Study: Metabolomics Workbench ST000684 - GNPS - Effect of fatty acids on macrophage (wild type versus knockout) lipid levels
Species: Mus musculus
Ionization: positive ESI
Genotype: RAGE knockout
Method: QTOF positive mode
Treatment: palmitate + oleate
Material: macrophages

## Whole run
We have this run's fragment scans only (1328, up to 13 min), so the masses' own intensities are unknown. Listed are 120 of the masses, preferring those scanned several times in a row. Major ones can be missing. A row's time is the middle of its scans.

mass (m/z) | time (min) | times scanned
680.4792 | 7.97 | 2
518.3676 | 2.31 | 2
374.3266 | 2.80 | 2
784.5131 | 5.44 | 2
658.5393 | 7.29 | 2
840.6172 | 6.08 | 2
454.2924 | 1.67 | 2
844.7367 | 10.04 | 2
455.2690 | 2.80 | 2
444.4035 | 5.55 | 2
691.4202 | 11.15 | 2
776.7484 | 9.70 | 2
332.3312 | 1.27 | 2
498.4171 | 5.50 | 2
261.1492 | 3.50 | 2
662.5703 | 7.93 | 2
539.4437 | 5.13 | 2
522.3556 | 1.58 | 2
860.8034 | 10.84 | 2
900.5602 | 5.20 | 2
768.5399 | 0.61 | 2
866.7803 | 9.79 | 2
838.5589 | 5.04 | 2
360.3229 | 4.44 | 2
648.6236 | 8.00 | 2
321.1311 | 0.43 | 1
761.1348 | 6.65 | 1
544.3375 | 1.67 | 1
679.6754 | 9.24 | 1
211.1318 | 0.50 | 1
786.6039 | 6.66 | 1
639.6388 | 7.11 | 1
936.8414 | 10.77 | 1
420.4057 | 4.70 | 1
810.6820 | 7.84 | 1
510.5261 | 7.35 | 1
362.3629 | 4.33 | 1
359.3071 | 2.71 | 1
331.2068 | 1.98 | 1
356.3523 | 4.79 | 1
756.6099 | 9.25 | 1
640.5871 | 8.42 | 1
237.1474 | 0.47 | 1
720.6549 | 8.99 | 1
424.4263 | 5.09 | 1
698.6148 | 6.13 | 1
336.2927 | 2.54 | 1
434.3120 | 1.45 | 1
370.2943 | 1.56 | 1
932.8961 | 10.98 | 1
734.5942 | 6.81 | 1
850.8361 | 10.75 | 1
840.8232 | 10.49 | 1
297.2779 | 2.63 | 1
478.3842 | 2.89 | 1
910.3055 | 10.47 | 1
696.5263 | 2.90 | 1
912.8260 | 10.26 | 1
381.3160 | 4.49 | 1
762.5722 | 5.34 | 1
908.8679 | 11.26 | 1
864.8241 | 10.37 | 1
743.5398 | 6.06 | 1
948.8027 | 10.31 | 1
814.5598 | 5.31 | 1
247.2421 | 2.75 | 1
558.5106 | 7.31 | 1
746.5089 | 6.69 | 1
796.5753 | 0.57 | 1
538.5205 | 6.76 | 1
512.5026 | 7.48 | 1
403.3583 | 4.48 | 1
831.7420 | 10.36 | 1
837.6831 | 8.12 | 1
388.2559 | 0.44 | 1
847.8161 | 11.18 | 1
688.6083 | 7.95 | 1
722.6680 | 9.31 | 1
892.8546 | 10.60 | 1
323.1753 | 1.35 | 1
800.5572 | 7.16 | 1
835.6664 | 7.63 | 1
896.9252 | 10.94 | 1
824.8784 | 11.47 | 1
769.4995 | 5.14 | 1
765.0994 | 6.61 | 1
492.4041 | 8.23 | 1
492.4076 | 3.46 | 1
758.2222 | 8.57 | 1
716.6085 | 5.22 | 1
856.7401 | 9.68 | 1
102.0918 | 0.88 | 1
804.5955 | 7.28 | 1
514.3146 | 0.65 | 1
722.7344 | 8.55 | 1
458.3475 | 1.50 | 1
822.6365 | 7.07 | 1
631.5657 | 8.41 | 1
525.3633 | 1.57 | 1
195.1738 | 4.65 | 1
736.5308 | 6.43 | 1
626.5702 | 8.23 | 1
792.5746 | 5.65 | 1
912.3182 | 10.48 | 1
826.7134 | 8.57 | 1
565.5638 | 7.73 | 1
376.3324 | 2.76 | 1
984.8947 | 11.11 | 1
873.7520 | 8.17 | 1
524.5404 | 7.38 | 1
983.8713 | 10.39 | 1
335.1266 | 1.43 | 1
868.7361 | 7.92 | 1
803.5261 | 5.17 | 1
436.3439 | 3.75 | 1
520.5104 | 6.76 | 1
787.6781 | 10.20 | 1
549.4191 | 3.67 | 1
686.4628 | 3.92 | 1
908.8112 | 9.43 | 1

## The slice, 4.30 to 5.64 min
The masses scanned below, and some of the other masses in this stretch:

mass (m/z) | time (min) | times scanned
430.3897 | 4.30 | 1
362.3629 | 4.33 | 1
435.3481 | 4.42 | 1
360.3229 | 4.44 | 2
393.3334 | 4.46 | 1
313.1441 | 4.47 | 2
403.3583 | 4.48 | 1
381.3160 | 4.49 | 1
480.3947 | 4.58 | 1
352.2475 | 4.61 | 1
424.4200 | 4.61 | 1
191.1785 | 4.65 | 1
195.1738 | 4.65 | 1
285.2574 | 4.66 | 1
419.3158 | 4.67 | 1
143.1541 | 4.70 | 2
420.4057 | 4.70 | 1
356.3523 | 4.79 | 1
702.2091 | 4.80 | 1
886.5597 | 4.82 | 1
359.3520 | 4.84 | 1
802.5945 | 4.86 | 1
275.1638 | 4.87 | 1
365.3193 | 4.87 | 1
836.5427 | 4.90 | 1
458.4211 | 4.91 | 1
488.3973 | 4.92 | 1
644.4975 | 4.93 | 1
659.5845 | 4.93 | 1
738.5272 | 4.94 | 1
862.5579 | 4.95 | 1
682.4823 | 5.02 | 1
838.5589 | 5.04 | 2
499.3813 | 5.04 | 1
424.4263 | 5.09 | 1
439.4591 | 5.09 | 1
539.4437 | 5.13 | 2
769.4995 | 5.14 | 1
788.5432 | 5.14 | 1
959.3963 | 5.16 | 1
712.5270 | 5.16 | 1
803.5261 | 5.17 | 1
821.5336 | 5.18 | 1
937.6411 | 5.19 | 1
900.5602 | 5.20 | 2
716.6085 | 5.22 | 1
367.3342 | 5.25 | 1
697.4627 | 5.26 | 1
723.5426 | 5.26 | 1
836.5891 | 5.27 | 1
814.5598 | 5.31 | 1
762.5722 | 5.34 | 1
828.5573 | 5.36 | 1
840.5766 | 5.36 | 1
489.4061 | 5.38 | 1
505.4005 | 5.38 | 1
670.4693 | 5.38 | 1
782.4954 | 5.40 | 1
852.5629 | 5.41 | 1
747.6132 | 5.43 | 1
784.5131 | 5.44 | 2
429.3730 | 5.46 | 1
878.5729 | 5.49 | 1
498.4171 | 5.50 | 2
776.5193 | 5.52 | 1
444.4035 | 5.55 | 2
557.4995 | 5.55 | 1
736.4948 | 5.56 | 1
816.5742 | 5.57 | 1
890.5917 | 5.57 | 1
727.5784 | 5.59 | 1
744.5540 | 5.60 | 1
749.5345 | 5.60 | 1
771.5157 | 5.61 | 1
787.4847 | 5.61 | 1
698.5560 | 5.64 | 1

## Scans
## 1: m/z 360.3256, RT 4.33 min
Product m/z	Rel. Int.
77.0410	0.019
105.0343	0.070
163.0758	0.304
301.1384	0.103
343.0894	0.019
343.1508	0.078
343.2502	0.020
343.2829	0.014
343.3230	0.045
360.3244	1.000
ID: Tentative composition C22H43NNaO+. Another ion of the same compound would help confirm this.

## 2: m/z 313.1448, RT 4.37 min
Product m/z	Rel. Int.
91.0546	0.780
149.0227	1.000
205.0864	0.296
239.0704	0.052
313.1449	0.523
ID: [M+H]+ of C19H20O4; probably Benzyl butyl phthalate, CCCCOC(=O)c1ccccc1C(=O)OCc1ccccc1 or a near isomer. (p = 0.81).
Structure candidates for C19H20O4 [M+H]+, most likely first: 45% Benzyl butyl phthalate, CCCCOC(=O)c1ccccc1C(=O)OCc1ccccc1; 55% other
Annotated peaks: 91.0546 C7H7+; 149.0227 C8H5O3+; 205.0864 C12H13O3+; 239.0704 C15H11O3+; 313.1449 C19H21O4+ (precursor)

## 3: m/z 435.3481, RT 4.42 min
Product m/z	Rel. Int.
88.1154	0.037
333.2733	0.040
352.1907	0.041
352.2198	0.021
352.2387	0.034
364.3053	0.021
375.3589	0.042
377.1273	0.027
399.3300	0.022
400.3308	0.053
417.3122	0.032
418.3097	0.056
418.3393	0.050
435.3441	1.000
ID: Tentative composition C27H47O4+.

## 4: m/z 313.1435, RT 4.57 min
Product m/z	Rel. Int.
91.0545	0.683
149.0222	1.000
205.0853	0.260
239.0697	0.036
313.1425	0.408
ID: [M+H]+ of C19H20O4; probably Benzyl butyl phthalate, CCCCOC(=O)c1ccccc1C(=O)OCc1ccccc1 or a near isomer. (p = 0.81).
Structure candidates for C19H20O4 [M+H]+, most likely first: 45% Benzyl butyl phthalate, CCCCOC(=O)c1ccccc1C(=O)OCc1ccccc1; 55% other
Annotated peaks: 91.0545 C7H7+; 149.0222 C8H5O3+; 205.0853 C12H13O3+; 313.1425 C19H21O4+ (precursor)

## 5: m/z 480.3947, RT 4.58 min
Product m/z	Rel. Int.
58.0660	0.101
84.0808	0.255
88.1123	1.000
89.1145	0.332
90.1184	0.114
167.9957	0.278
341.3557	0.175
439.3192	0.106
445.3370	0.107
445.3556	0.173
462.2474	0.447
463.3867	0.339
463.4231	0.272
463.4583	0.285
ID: Mass differences fit H2O + NH3 to 445.3556. By mass alone: 88.1123 C5H14N+, 84.0808 C5H10N+, 58.0660 C3H8N+. Often a marker: 84.0808 (lysine or pipecolate immonium); isomers are possible.

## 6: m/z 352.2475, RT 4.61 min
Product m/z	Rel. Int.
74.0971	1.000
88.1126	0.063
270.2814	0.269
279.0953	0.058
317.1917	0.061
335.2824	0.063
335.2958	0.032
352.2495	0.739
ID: Ion formula C20H34NO4+; adduct and structure open. A better scan would help confirm this. (p = 0.94).
Annotated peaks: 74.0971 C4H12N+; 88.1126 C5H14N+; 352.2495 C20H34NO4+ (precursor)

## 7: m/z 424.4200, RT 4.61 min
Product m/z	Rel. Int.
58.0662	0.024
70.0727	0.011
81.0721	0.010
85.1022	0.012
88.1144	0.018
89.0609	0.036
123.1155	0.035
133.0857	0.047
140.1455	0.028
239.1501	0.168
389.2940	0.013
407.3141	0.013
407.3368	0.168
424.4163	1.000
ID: By mass alone: 85.1022 C6H13+, 58.0662 C3H8N+.

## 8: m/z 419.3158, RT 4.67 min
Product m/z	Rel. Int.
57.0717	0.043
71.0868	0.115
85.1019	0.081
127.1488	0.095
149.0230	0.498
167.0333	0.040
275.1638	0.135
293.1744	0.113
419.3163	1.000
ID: [M+H]+ of C26H42O4; probably Diisononyl phthalate, CC(C)CCCCCCOC(=O)c1ccccc1C(=O)OCCCCCCC(C)C or a near isomer. (p = 0.76).
Annotated peaks: 85.1019 C6H13+; 127.1488 C9H19+; 149.0230 C8H5O3+; 167.0333 C8H7O4+; 275.1638 C17H23O3+; 293.1744 C17H25O4+; 419.3163 C26H43O4+ (precursor)

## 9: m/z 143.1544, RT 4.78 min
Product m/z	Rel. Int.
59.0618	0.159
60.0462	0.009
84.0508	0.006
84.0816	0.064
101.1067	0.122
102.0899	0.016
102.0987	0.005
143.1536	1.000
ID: C8H19N2+; most likely C8H18N2 as [M+H]+. No structure assigned. (p = 0.87).
Structure candidates for C8H18N2 [M+H]+, most likely first: 6% N,N'-di(propan-2-yl)ethene-1,2-diamine, CC(C)NC=CNC(C)C; 6% N,N'-di(propan-2-yl)ethanimidamide, CC(=NC(C)C)NC(C)C; 88% other
Annotated peaks: 84.0816 C5H10N+; 101.1067 C5H13N2+; 143.1536 C8H19N2+ (precursor)

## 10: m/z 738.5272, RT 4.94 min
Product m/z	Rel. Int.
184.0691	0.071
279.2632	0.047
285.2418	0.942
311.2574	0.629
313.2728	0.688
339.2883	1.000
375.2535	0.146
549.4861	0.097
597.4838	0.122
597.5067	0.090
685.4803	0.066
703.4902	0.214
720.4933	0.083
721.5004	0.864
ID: Ion formula C38H77NO10P+; adduct and structure open. (p = 0.92).
Annotated peaks: 285.2418 C17H33O3+; 311.2574 C19H35O3+; 313.2728 C19H37O3+; 339.2883 C21H39O3+; 375.2535 C23H35O4+; 549.4861 C35H65O4+; 597.4838 C32H70O7P+; 597.5067 C36H69O6+; 685.4803 C38H70O8P+; 703.4902 C38H72O9P+; 721.5004 C38H74O10P+

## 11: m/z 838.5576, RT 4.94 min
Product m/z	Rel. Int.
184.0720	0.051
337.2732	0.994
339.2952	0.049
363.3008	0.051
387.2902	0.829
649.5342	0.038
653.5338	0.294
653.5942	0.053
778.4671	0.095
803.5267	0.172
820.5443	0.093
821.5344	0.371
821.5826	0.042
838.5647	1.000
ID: Ion formula C46H81NO10P+; adduct and structure open. (p = 0.98).
Annotated peaks: 184.0720 C5H15NO4P+; 337.2732 C21H37O3+; 363.3008 C20H44O3P+; 387.2902 C25H39O3+; 653.5338 C39H73O7+; 803.5267 C46H76O9P+; 820.5443 C46H79NO9P+; 821.5344 C46H78O10P+; 838.5647 C46H81NO10P+ (precursor)

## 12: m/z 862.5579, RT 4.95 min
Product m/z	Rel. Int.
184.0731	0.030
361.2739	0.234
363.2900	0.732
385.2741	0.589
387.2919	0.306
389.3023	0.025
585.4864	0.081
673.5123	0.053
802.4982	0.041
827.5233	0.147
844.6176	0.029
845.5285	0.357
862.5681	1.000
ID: Ion formula C48H81NO10P+; adduct and structure open. (p = 1.00).
Annotated peaks: 184.0731 C5H15NO4P+; 361.2739 C23H37O3+; 363.2900 C23H39O3+; 385.2741 C25H37O3+; 585.4864 C38H65O4+; 802.4982 C45H73NO9P+; 827.5233 C48H76O9P+; 845.5285 C48H78O10P+; 862.5681 C48H81NO10P+ (precursor)

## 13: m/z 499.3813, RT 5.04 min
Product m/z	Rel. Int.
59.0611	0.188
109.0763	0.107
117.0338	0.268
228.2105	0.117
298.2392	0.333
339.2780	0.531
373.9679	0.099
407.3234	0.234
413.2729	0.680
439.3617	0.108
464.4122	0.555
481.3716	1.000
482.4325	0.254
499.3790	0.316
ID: Mass differences fit H2O to 481.3716, C2H4O2 to 439.3617. By mass alone: 109.0763 C6H9N2+, 59.0611 C2H7N2+.

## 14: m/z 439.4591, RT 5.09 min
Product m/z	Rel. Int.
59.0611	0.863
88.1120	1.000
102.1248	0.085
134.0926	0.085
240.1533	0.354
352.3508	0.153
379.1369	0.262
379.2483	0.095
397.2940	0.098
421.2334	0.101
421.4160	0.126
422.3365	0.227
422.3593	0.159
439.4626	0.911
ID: By mass alone: 88.1120 C5H14N+, 59.0611 C2H7N2+.

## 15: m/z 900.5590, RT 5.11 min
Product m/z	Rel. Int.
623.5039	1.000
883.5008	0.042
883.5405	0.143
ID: [M+NH4]+ of PI 38:6, C47H79O13P (rule-based lipid annotation).

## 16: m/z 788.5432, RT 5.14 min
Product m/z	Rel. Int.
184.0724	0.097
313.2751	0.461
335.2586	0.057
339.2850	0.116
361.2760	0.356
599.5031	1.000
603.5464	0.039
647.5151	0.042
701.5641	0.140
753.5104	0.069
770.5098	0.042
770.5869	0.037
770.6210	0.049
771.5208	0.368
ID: Ion formula C42H79NO10P+; adduct and structure open. (p = 0.92).
Annotated peaks: 184.0724 C5H15NO4P+; 313.2751 C19H37O3+; 335.2586 C21H35O3+; 599.5031 C39H67O4+; 647.5151 C40H72O4P+; 753.5104 C42H74O9P+; 771.5208 C42H76O10P+

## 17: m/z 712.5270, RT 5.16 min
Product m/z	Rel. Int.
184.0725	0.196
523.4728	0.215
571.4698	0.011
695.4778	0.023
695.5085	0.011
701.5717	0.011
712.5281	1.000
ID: ether phosphatidylcholine; PC O-32:4; C40H74NO7P; [M+H]+.
Annotated peaks: 184.0725 C5H15NO4P+; 523.4728 C33H63O4+; 571.4698 C37H63O4+; 712.5281 C40H75NO7P+ (precursor)

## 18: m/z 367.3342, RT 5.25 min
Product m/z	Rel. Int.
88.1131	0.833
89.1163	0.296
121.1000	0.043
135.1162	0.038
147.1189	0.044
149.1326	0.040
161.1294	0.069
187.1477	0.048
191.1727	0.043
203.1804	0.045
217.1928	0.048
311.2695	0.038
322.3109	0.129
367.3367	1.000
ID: Mass differences fit CH3NO to 322.3109. By mass alone: 88.1131 C5H14N+.

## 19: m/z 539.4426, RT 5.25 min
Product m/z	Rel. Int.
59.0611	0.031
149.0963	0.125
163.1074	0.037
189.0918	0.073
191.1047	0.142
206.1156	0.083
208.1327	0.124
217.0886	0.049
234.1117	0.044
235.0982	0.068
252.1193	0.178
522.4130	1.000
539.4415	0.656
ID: Tentative composition C31H59N2O5+. (p = 0.56).
Annotated peaks: 149.0963 C10H13O+; 189.0918 C12H13O2+; 208.1327 C12H18NO2+; 234.1117 C13H16NO3+; 522.4130 C31H56NO5+; 539.4415 C31H59N2O5+ (precursor)

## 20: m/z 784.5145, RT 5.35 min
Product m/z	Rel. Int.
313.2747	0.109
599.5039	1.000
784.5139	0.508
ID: Ion formula C42H75NO10P+; adduct and structure open. (p = 1.00).
Annotated peaks: 313.2747 C19H37O3+; 599.5039 C39H67O4+; 784.5139 C42H75NO10P+ (precursor)

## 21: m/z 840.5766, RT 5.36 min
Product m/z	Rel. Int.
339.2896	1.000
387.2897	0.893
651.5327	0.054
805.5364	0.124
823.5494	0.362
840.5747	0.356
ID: C46H83NO10P+; most likely C46H79O10P as [M+NH4]+. No structure assigned. (p = 0.98). Class: Glycerophospholipids.
Annotated peaks: 339.2896 C21H39O3+; 387.2897 C25H39O3+; 805.5364 C46H78O9P+; 823.5494 C46H80O10P+; 840.5747 C46H83NO10P+ (precursor)

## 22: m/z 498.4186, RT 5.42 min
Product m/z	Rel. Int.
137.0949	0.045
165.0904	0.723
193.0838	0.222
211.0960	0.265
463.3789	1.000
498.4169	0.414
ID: C29H56NO5+; most likely C29H52O5 as [M+NH4]+. No structure assigned. (p = 0.98).
Annotated peaks: 165.0904 C10H13O2+; 211.0960 C11H15O4+; 463.3789 C29H51O4+; 498.4169 C29H56NO5+ (precursor)

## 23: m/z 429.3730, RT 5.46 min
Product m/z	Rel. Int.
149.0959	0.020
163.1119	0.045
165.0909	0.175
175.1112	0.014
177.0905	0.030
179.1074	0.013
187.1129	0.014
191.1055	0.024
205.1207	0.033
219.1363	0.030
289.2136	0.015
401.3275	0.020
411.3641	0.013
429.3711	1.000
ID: Ion formula C29H49O2+; adduct and structure open. (p = 0.99).
Annotated peaks: 149.0959 C10H13O+; 163.1119 C11H15O+; 165.0909 C10H13O2+; 175.1112 C12H15O+; 177.0905 C11H13O2+; 179.1074 C11H15O2+; 187.1129 C13H15O+; 191.1055 C12H15O2+; 411.3641 C29H47O+; 429.3711 C29H49O2+ (precursor)

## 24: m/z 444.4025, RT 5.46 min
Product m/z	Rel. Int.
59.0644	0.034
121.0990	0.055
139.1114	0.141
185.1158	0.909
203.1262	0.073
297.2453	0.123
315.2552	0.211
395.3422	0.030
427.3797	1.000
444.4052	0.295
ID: Tentative composition C26H54NO4+. Another ion of the same compound would help confirm this. (p = 0.56).
Annotated peaks: 139.1114 C9H15O+; 315.2552 C18H35O4+; 427.3797 C26H51O4+; 444.4052 C26H54NO4+ (precursor)

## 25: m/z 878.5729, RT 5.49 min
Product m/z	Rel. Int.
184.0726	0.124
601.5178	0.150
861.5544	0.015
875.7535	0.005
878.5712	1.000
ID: Ion formula C45H85NO13P+; adduct and structure open. (p = 0.95). Class: Glycerophospholipids.
Annotated peaks: 184.0726 C5H15NO4P+; 601.5178 C39H69O4+; 861.5544 C45H82O13P+; 878.5712 C45H85NO13P+ (precursor)

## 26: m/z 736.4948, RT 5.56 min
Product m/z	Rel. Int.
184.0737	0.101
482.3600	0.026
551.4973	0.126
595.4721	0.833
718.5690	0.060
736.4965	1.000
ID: Ion formula C41H71NO8P+; adduct and structure open. (p = 0.99).
Annotated peaks: 184.0737 C5H15NO4P+; 595.4721 C39H63O4+; 736.4965 C41H71NO8P+ (precursor)

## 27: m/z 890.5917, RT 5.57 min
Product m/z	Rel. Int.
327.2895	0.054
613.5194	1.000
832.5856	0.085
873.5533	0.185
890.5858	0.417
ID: C50H85NO10P+; most likely C50H81O10P as [M+NH4]+. No structure assigned. A better scan would help confirm this. (p = 0.78).
Annotated peaks: 327.2895 C20H39O3+; 613.5194 C40H69O4+; 832.5856 C48H83NO8P+; 890.5858 C50H85NO10P+ (precursor)

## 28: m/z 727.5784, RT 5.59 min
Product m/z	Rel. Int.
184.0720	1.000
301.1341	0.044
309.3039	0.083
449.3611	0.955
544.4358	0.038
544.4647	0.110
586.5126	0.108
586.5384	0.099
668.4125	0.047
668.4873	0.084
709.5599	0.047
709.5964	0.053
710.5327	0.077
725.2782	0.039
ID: Lipid: SM 36:3;O2 (C41H79N2O6P, [M+H]+).
Annotated peaks: 184.0720 C5H15NO4P+; 709.5599 C41H78N2O5P+

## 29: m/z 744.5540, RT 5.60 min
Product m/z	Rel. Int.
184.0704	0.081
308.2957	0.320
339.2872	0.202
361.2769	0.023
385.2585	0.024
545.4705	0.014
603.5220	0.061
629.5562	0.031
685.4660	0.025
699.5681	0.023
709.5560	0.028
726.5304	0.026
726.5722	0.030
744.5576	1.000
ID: C41H79NO8P+; most likely C41H78NO8P as [M+H]+. No structure assigned. (p = 0.77).
Structure candidates for C41H78NO8P [M+H]+, most likely first: 8% CCCCCCCCC=CCCCCCCCC(=O)NCCOP(=O)(O)OCC(O)COC(=O)CCCCC=CCCCCCCCCCCC; 8% LNAPE 18:1/N-18:1, CCCCCCCCC=CCCCCCCCC(=O)NCCOP(=O)(O)OCC(O)COC(=O)CCCCCCCC=CCCCCCCCC; 7% CCCCCCC=CCCCCCCCCCC(=O)NCCOP(=O)(O)OCC(O)COC(=O)CCCCC=CCCCCCCCCCCC; 7% CCCCCCC=CCCCCCCCCCC(=O)NCCOP(=O)(O)OCC(O)COC(=O)CCCCCCCCCC=CCCCCCC; 6% CCCCCCC=CCCCCCCCCCC(=O)OCC(O)COP(=O)(O)OCCNC(=O)CCCCCCCC=CCCCCCCCC; 64% other
Annotated peaks: 308.2957 C20H38NO+; 339.2872 C21H39O3+; 744.5576 C41H79NO8P+ (precursor)

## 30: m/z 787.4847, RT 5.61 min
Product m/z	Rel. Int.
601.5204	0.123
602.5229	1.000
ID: Tentative composition C40H77KO10P+.
Annotated peaks: 602.5229 C39H70O4+•

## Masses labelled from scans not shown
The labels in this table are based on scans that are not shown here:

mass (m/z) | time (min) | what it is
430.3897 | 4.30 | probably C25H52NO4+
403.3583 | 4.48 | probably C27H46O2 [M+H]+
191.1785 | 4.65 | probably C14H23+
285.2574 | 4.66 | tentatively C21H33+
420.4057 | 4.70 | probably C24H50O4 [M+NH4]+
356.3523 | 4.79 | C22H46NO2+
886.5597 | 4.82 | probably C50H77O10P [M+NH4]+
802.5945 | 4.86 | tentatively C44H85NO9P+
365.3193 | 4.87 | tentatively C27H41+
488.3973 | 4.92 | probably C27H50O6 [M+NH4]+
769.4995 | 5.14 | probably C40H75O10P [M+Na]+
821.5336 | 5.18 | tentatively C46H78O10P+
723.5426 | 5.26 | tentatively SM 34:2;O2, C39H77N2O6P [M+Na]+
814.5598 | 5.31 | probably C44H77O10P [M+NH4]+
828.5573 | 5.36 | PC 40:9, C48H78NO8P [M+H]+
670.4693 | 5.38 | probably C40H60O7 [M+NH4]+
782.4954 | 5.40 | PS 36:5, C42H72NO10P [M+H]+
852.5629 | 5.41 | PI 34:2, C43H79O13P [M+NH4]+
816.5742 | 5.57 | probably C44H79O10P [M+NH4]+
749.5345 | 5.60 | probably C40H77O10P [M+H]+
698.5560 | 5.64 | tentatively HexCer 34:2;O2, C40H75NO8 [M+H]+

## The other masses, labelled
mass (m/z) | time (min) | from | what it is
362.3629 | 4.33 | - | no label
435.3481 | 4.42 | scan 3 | tentatively C27H47O4+
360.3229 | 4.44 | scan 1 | tentatively C22H43NNaO+
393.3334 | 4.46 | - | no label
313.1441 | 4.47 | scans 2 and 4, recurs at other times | likely Benzyl butyl phthalate or an isomer, C19H20O4 [M+H]+, usually a lab contaminant (perhaps background, or a peak's tail)
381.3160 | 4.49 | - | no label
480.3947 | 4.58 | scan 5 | no label
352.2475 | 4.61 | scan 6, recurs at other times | probably C20H34NO4+ (perhaps background, or a peak's tail)
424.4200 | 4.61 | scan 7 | no label
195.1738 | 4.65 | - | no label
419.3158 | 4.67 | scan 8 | likely Diisononyl phthalate or an isomer, C26H42O4 [M+H]+, usually a lab contaminant
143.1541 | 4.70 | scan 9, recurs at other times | probably C8H18N2 [M+H]+ (perhaps background, or a peak's tail)
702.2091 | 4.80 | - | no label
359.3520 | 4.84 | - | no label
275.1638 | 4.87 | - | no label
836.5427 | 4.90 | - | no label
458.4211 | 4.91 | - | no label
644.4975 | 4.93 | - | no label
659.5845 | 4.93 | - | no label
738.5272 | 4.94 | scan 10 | C38H77NO10P+
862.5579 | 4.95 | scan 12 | C48H81NO10P+
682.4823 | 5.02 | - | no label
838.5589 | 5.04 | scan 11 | C46H81NO10P+
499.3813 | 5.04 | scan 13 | no label
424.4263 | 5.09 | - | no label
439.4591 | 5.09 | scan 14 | no label
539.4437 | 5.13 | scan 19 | tentatively C31H59N2O5+
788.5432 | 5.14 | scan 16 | C42H79NO10P+
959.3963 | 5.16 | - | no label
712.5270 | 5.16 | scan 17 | PC O-32:4, C40H74NO7P [M+H]+
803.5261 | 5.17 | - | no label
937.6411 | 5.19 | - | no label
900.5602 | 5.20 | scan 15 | PI 38:6, C47H79O13P [M+NH4]+
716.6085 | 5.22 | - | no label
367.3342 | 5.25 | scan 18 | no label
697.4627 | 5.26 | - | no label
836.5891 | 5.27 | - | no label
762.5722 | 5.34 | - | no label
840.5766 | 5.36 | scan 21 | probably C46H79O10P [M+NH4]+
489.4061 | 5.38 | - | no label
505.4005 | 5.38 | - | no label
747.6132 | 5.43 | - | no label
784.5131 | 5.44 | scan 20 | C42H75NO10P+
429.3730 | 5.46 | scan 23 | C29H49O2+
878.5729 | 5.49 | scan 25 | C45H85NO13P+
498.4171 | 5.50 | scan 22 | probably C29H52O5 [M+NH4]+
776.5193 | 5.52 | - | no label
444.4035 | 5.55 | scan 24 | tentatively C26H54NO4+
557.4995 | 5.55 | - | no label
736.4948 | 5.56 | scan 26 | C41H71NO8P+
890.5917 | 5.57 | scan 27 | probably C50H81O10P [M+NH4]+
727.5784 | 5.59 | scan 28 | SM 36:3;O2, C41H79N2O6P [M+H]+
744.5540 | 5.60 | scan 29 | probably C41H78NO8P [M+H]+
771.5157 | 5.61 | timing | probably [M+Na]+ of the molecule that gives 749.5345 (C40H77O10P)
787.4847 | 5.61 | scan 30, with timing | probably [M+K]+ of the molecule that gives 749.5345 (C40H77O10P)

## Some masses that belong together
- At 5.60 min, 3 masses probably come from one molecule, C40H77O10P: 749.5345 [M+H]+, 771.5157 [M+Na]+ and 787.4847 [M+K]+.